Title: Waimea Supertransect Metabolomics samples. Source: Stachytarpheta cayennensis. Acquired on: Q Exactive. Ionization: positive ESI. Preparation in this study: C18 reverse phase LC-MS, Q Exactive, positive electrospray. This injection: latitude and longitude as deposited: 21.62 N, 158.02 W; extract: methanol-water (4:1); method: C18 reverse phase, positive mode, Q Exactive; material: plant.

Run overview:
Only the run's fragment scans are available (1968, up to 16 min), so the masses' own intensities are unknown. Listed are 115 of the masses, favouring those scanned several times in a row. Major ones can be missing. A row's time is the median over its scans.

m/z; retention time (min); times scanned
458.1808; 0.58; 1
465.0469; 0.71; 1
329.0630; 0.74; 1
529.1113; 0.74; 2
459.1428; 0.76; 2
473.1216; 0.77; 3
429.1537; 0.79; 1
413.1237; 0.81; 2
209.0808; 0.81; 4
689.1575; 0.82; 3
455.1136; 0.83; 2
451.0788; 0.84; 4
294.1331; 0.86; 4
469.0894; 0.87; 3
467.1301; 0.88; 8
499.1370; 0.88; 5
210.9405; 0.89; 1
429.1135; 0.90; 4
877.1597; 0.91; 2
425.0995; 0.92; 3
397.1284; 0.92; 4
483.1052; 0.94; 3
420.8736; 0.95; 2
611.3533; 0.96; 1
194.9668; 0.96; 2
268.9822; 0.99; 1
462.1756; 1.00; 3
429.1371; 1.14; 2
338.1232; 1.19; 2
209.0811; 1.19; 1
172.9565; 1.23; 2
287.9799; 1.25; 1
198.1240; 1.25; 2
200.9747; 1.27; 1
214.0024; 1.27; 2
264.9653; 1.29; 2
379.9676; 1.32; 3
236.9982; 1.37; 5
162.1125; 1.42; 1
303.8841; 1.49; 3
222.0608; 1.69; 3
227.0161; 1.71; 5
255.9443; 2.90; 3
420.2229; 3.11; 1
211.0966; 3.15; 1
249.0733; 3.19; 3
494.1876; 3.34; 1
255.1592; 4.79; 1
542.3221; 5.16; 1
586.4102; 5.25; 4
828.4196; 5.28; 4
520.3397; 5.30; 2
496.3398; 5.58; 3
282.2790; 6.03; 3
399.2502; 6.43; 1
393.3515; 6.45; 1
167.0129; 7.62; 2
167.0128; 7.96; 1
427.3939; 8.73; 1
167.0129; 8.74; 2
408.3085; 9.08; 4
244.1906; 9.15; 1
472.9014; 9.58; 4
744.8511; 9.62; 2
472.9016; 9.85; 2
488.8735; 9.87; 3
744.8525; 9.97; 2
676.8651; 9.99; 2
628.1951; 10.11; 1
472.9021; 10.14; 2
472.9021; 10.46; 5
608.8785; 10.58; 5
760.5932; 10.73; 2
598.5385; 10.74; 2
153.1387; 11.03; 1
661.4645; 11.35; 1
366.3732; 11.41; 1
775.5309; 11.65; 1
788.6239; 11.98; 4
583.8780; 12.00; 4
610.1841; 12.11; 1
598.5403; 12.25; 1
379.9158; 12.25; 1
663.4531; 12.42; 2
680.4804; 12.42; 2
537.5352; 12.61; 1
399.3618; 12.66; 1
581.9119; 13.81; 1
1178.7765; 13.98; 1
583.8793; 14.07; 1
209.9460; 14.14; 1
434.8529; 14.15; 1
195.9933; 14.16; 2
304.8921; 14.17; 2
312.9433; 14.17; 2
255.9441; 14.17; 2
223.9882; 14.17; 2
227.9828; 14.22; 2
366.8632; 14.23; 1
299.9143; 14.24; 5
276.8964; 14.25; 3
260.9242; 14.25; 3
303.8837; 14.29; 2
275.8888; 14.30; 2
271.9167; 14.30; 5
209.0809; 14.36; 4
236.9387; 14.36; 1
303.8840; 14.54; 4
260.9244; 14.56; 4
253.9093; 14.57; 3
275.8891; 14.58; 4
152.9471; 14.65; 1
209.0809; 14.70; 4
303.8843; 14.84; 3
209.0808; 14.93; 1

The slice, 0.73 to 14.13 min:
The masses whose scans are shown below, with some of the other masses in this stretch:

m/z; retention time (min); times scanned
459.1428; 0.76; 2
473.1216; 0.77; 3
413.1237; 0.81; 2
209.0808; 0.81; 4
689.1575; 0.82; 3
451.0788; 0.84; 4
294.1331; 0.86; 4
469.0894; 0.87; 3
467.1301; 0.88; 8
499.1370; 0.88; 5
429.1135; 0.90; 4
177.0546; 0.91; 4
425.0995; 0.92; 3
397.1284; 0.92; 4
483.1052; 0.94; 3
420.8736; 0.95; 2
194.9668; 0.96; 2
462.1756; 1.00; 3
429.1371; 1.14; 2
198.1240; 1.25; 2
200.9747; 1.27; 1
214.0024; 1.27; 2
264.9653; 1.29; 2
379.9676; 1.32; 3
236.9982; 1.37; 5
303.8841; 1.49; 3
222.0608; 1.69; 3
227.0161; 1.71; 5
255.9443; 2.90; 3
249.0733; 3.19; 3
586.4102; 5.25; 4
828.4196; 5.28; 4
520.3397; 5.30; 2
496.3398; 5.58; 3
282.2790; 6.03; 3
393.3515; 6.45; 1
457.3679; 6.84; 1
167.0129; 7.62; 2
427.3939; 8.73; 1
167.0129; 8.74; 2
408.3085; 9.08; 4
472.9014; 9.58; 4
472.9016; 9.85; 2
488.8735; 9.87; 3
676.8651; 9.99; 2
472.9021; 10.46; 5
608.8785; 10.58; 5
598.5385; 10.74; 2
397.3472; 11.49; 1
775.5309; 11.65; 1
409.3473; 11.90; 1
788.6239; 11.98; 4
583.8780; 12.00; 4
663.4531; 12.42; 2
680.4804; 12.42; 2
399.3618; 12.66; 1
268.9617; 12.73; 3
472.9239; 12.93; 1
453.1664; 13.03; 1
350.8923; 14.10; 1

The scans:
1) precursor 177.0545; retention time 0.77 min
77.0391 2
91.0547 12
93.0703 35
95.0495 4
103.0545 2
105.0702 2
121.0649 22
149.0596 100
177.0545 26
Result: Composition C10H9O3+; not identified further. Class: Benzofurans.
Peak assignments: 177.0545 C10H9O3+ precursor; 149.0596 C9H9O2+ (loss of CO); 121.0649 C8H9O+ (loss of C2O2); 95.0495 C6H7O+ (loss of C4H2O2); 93.0703 C7H9+ (loss of C3O3); 91.0547 C7H7+ (loss of C3H2O3)

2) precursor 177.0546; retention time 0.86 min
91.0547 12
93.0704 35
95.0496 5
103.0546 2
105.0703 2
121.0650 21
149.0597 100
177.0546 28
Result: Composition C10H9O3+; not identified further. Class: Benzofurans.
Peak assignments: 177.0546 C10H9O3+ precursor; 149.0597 C9H9O2+ (loss of CO); 121.0650 C8H9O+ (loss of C2O2); 95.0496 C6H7O+ (loss of C4H2O2); 93.0704 C7H9+ (loss of C3O3); 91.0547 C7H7+ (loss of C3H2O3)

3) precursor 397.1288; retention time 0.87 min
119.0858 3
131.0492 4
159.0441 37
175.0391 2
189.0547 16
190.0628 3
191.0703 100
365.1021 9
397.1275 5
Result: Composition C22H21O7+; not identified further.
Peak assignments: 397.1275 C22H21O7+ precursor; 365.1021 C21H17O6+ (loss of CH4O); 191.0703 C11H11O3+; 189.0547 C11H9O3+; 159.0441 C10H7O2+; 131.0492 C9H7O+

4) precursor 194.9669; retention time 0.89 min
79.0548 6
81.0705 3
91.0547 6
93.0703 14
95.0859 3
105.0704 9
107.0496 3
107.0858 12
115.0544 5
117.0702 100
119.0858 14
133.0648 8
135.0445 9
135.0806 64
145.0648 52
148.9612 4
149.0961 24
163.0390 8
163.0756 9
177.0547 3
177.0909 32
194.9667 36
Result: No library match. Formula: undetermined.

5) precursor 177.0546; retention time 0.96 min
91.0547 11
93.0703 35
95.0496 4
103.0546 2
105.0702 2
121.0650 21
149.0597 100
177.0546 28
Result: Composition C10H9O3+; not identified further. Class: Benzofurans.
Peak assignments: 177.0546 C10H9O3+ precursor; 149.0597 C9H9O2+ (loss of CO); 121.0650 C8H9O+ (loss of C2O2); 95.0496 C6H7O+ (loss of C4H2O2); 93.0703 C7H9+ (loss of C3O3); 91.0547 C7H7+ (loss of C3H2O3)

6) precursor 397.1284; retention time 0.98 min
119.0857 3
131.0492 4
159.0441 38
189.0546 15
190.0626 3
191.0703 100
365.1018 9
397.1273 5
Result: Composition C22H21O7+; not identified further.
Peak assignments: 397.1273 C22H21O7+ precursor; 365.1018 C21H17O6+ (loss of CH4O); 191.0703 C11H11O3+; 189.0546 C11H9O3+; 159.0441 C10H7O2+; 131.0492 C9H7O+

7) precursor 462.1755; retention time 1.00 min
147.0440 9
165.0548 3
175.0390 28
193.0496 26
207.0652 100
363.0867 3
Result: Tentative composition C23H28NO9+.
Peak assignments: 207.0652 C11H11O4+; 193.0496 C10H9O4+; 175.0390 C10H7O3+; 147.0440 C9H7O2+

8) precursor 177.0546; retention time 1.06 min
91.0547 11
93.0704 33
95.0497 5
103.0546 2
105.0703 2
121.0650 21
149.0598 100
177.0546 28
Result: Composition C10H9O3+; not identified further. Class: Benzofurans.
Peak assignments: 177.0546 C10H9O3+ precursor; 149.0598 C9H9O2+ (loss of CO); 121.0650 C8H9O+ (loss of C2O2); 95.0497 C6H7O+ (loss of C4H2O2); 93.0704 C7H9+ (loss of C3O3); 91.0547 C7H7+ (loss of C3H2O3)

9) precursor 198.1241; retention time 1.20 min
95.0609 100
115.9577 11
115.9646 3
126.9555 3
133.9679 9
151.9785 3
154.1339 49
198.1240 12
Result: Composition C9H16N3O2+; not identified further.
Candidates for C9H15N3O2 [M+H]+, with the chance of each: Hercynine, C[N+](C)(C)C(Cc1cnc[nH]1)C(=O)[O-] 0.36; CC(CC(=O)O)NCCc1c[nH]cn1 0.03; none of these 0.61
Peak assignments: 198.1240 C9H16N3O2+ precursor; 154.1339 C8H16N3+ (loss of CO2); 95.0609 C5H7N2+

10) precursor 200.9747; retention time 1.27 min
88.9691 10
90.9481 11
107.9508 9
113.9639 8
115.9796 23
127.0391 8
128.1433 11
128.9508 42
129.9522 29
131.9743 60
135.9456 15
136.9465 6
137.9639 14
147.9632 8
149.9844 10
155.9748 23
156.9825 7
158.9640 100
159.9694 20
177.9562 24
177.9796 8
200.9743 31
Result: Likely inorganic or metal-containing ion.

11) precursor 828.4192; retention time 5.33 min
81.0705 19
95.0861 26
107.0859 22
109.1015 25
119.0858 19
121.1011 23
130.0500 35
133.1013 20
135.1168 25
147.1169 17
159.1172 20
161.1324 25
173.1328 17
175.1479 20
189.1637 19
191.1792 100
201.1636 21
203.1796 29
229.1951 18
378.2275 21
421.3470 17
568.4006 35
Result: Ion C41H66NO14S+, likely [M+H]+ of C41H65NO14S; structure open.
Peak assignments: 421.3470 C30H45O+; 229.1951 C17H25+; 203.1796 C15H23+; 201.1636 C15H21+; 191.1792 C14H23+; 189.1637 C14H21+; 175.1479 C13H19+; 173.1328 C13H17+; 161.1324 C12H17+; 159.1172 C12H15+; 147.1169 C11H15+; 135.1168 C10H15+; 133.1013 C10H13+; 130.0500 C5H8NO3+; 121.1011 C9H13+; 119.0858 C9H11+; 109.1015 C8H13+; 107.0859 C8H11+; 95.0861 C7H11+; 81.0705 C6H9+

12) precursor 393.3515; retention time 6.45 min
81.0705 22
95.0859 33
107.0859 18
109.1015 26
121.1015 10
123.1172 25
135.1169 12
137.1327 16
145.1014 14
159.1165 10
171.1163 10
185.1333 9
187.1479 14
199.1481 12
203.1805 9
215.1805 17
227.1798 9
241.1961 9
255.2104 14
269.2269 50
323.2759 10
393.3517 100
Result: Tentative composition C29H45+.
Peak assignments: 393.3517 C29H45+ precursor; 269.2269 C20H29+; 241.1961 C18H25+; 227.1798 C17H23+; 215.1805 C16H23+; 203.1805 C15H23+; 199.1481 C15H19+; 187.1479 C14H19+; 185.1333 C14H17+; 159.1165 C12H15+; 145.1014 C11H13+; 137.1327 C10H17+; 135.1169 C10H15+; 123.1172 C9H15+; 121.1015 C9H13+; 109.1015 C8H13+; 107.0859 C8H11+; 95.0859 C7H11+; 81.0705 C6H9+

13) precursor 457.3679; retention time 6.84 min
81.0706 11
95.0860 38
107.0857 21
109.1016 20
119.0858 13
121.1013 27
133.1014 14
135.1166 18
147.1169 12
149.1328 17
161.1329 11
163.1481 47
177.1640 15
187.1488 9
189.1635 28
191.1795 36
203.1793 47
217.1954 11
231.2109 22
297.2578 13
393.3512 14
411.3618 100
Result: Ion C30H49O3+, likely [M+H]+ of C30H48O3; structure open. Class: Prenol lipids.
Peak assignments: 297.2578 C22H33+; 231.2109 C17H27+; 217.1954 C16H25+; 203.1793 C15H23+; 191.1795 C14H23+; 189.1635 C14H21+; 187.1488 C14H19+; 177.1640 C13H21+; 163.1481 C12H19+; 161.1329 C12H17+; 149.1328 C11H17+; 147.1169 C11H15+; 135.1166 C10H15+; 133.1014 C10H13+; 121.1013 C9H13+; 119.0858 C9H11+; 109.1016 C8H13+; 107.0857 C8H11+; 95.0860 C7H11+; 81.0706 C6H9+

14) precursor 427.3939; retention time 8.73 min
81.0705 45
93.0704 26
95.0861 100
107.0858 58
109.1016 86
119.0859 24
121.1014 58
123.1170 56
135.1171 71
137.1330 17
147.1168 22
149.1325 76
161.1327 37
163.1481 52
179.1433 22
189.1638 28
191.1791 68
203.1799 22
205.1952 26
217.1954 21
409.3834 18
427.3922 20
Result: Ion C30H51O+, likely [M+H]+ of C30H50O; structure open. Class: Prenol lipids.
Candidates for C30H50O [M+H]+, with the chance of each: Friedelin, CC1C(=O)CCC2C1(C)CCC1C2(C)CCC2(C)C3CC(C)(C)CCC3(C)CCC12C 0.48; Germanicol, CC1(C)C=C2C3CCC4C5(C)CCC(O)C(C)(C)C5CCC4(C)C3(C)CCC2(C)CC1 0.08; CC1C(=O)CCC2C1(C)CCC1(C)C3(C)CCC4(C)CCC(C)(C)CC4C3CCC21C 0.05; CC1CC(C)(C)CC2C1CCC1(C)C3CCC4(C)C(C)C(=O)CCC4C3(C)CCC21C 0.03; none of these 0.36
Peak assignments: 427.3922 C30H51O+ precursor; 409.3834 C30H49+ (loss of H2O); 217.1954 C16H25+; 205.1952 C15H25+; 203.1799 C15H23+; 191.1791 C14H23+; 189.1638 C14H21+; 179.1433 C12H19O+; 163.1481 C12H19+; 161.1327 C12H17+; 149.1325 C11H17+; 147.1168 C11H15+; 137.1330 C10H17+; 135.1171 C10H15+; 123.1170 C9H15+; 121.1014 C9H13+; 119.0859 C9H11+; 109.1016 C8H13+; 107.0858 C8H11+; 95.0861 C7H11+; 93.0704 C7H9+; 81.0705 C6H9+

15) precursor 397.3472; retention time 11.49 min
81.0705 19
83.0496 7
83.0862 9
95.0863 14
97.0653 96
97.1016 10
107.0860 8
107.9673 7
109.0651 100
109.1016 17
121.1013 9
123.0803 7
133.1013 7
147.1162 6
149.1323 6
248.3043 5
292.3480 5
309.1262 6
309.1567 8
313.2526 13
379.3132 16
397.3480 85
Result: Ion C28H45O+, likely [M+H]+ of C28H44O; structure open. Class: Steroids and steroid derivatives.
Peak assignments: 397.3480 C28H45O+ precursor; 313.2526 C22H33O+ (loss of C6H12); 149.1323 C11H17+; 133.1013 C10H13+; 123.0803 C8H11O+; 121.1013 C9H13+; 109.1016 C8H13+; 109.0651 C7H9O+; 107.0860 C8H11+; 97.1016 C7H13+; 97.0653 C6H9O+; 95.0863 C7H11+; 83.0862 C6H11+; 83.0496 C5H7O+; 81.0705 C6H9+

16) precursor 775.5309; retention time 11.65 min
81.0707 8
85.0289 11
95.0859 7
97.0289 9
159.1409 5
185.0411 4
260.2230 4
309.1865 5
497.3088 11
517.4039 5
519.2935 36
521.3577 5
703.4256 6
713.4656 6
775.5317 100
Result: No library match. Formula: undetermined.

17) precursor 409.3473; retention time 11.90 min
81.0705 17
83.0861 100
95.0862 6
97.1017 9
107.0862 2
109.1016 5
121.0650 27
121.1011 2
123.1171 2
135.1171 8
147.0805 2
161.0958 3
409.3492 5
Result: Tentatively CCC(C=CC(C)C1CCC2C3CCC4=CC(=O)C=CC4(C)C3CCC12C)C(C)C (C29H44O, [M+H]+). Class: Steroids and steroid derivatives.
Candidates for C29H44O [M+H]+, with the chance of each: CCC(C=CC(C)C1CCC2C3CCC4=CC(=O)C=CC4(C)C3CCC12C)C(C)C 0.53; CCC(C=CC(C)C1CCC2C3CCC4=CC=CC(=O)C4(C)C3CCC12C)C(C)C 0.07; CCC(C=CC(C)C1CCC2C3CC(=O)C4=CC=CCC4(C)C3CCC12C)C(C)C 0.04; none of these 0.36
Peak assignments: 409.3492 C29H45O+ precursor; 135.1171 C10H15+; 121.0650 C8H9O+; 109.1016 C8H13+; 97.1017 C7H13+; 95.0862 C7H11+; 83.0861 C6H11+; 81.0705 C6H9+

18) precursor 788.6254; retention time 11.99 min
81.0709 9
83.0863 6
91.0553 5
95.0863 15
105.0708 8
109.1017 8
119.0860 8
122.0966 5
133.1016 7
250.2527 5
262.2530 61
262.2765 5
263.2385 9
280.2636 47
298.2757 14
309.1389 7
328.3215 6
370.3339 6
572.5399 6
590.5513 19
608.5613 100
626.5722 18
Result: A weak lead: HexCer 38:1;O4, C44H85NO10, [M+H]+.
Peak assignments: 626.5722 C38H76NO5+; 608.5613 C38H74NO4+; 590.5513 C38H72NO3+; 370.3339 C22H44NO3+; 328.3215 C20H42NO2+; 298.2757 C18H36NO2+; 280.2636 C18H34NO+; 263.2385 C18H31O+; 262.2530 C18H32N+; 250.2527 C17H32N+; 133.1016 C10H13+; 122.0966 C8H12N+; 119.0860 C9H11+; 109.1017 C8H13+; 105.0708 C8H9+; 95.0863 C7H11+; 91.0553 C7H7+; 83.0863 C6H11+; 81.0709 C6H9+

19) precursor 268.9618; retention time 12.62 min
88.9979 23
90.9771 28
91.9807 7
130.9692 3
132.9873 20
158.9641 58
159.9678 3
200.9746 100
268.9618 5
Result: Likely inorganic or metal-containing ion.

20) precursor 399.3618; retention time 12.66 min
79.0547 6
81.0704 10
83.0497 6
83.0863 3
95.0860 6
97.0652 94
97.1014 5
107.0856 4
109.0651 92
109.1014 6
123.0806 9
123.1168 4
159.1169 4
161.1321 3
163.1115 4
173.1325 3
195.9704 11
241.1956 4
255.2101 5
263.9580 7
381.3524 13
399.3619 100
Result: Ion C28H47O+, likely [M+H]+ of C28H46O; structure open. Class: Steroids and steroid derivatives.
Peak assignments: 399.3619 C28H47O+ precursor; 381.3524 C28H45+ (loss of H2O); 241.1956 C18H25+; 163.1115 C11H15O+; 159.1169 C12H15+; 123.1168 C9H15+; 123.0806 C8H11O+; 109.1014 C8H13+; 109.0651 C7H9O+; 97.1014 C7H13+; 97.0652 C6H9O+; 95.0860 C7H11+; 83.0497 C5H7O+; 81.0704 C6H9+; 79.0547 C6H7+

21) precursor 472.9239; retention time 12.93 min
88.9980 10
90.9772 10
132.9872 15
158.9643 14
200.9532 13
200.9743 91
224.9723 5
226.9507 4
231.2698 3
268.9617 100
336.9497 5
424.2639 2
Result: Likely inorganic or metal-containing ion.

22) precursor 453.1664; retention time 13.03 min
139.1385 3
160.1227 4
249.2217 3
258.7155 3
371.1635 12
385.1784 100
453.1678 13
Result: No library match. Candidate ion formulas, none certain: C22H30O8P+ 0.42; C19H30N2NaO7S+ 0.25.

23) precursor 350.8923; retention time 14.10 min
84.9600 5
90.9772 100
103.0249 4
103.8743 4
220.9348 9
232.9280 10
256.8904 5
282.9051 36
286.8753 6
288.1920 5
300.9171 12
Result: Likely inorganic or metal-containing ion.

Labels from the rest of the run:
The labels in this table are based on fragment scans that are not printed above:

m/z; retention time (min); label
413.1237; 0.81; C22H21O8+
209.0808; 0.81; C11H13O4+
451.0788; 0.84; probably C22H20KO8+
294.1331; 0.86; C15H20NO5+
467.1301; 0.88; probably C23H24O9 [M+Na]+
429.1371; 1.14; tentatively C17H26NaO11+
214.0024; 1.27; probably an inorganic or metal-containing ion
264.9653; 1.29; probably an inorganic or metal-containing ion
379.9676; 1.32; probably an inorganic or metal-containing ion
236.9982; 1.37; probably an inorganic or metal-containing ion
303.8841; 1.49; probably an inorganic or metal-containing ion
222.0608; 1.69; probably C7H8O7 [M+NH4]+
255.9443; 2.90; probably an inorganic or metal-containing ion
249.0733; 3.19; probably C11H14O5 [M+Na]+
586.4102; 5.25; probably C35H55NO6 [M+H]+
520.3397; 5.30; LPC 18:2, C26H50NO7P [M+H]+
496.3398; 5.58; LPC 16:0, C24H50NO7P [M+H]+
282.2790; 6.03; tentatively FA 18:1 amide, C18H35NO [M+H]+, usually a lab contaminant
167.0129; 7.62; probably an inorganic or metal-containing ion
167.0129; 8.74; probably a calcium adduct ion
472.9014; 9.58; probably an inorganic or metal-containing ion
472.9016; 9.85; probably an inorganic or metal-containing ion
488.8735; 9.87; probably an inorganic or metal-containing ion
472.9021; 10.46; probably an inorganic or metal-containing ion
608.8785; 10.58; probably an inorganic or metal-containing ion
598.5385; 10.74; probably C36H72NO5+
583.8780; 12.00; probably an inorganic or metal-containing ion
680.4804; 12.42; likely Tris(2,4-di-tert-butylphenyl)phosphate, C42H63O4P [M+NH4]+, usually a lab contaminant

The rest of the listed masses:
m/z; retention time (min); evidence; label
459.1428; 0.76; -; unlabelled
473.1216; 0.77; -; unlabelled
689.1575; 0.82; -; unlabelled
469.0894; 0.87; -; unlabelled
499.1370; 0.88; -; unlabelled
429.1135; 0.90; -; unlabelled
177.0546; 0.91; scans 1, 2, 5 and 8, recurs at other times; C10H9O3+ (perhaps background, or a peak's tail)
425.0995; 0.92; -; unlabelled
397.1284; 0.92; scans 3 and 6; C22H21O7+
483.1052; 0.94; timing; probably [M+K]+ of the molecule that gives 467.1301 (C23H24O9)
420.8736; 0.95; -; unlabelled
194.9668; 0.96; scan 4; unlabelled
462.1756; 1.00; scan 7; tentatively C23H28NO9+
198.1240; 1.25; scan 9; C9H16N3O2+
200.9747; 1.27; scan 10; probably an inorganic or metal-containing ion
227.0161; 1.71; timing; probably [M+Na]+ of the molecule that gives 222.0608 (C7H8O7)
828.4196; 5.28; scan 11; probably C41H65NO14S [M+H]+
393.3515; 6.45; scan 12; tentatively C29H45+
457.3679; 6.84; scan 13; probably C30H48O3 [M+H]+
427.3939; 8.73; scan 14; probably C30H50O [M+H]+
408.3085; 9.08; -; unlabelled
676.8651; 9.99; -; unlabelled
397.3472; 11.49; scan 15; probably C28H44O [M+H]+
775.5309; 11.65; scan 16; unlabelled
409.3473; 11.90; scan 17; tentatively CCC(C=CC(C)C1CCC2C3CCC4=CC(=O)C=CC4(C)C3CCC12C)C(C)C, C29H44O [M+H]+
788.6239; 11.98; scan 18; tentatively HexCer 38:1;O4, C44H85NO10 [M+H]+
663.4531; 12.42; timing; probably [M+H]+ of the molecule that gives 680.4804 (likely Tris(2,4-di-tert-butylphenyl)phosphate), usually a lab contaminant
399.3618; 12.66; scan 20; probably C28H46O [M+H]+
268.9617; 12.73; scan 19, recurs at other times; probably an inorganic or metal-containing ion (perhaps background, or a peak's tail)
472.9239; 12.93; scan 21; probably an inorganic or metal-containing ion
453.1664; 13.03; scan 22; unlabelled
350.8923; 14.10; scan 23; probably an inorganic or metal-containing ion

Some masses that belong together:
- At 0.88 min, 2 masses probably come from one molecule, C23H24O9: 467.1301 [M+Na]+ and 483.1052 [M+K]+.
- At 1.69 min, 2 masses probably come from one molecule, C7H8O7: 222.0608 [M+NH4]+ and 227.0161 [M+Na]+.
- At 12.42 min, 2 masses probably come from one molecule, likely Tris(2,4-di-tert-butylphenyl)phosphate (C42H63O4P), usually a lab contaminant: 680.4804 [M+NH4]+ and 663.4531 [M+H]+.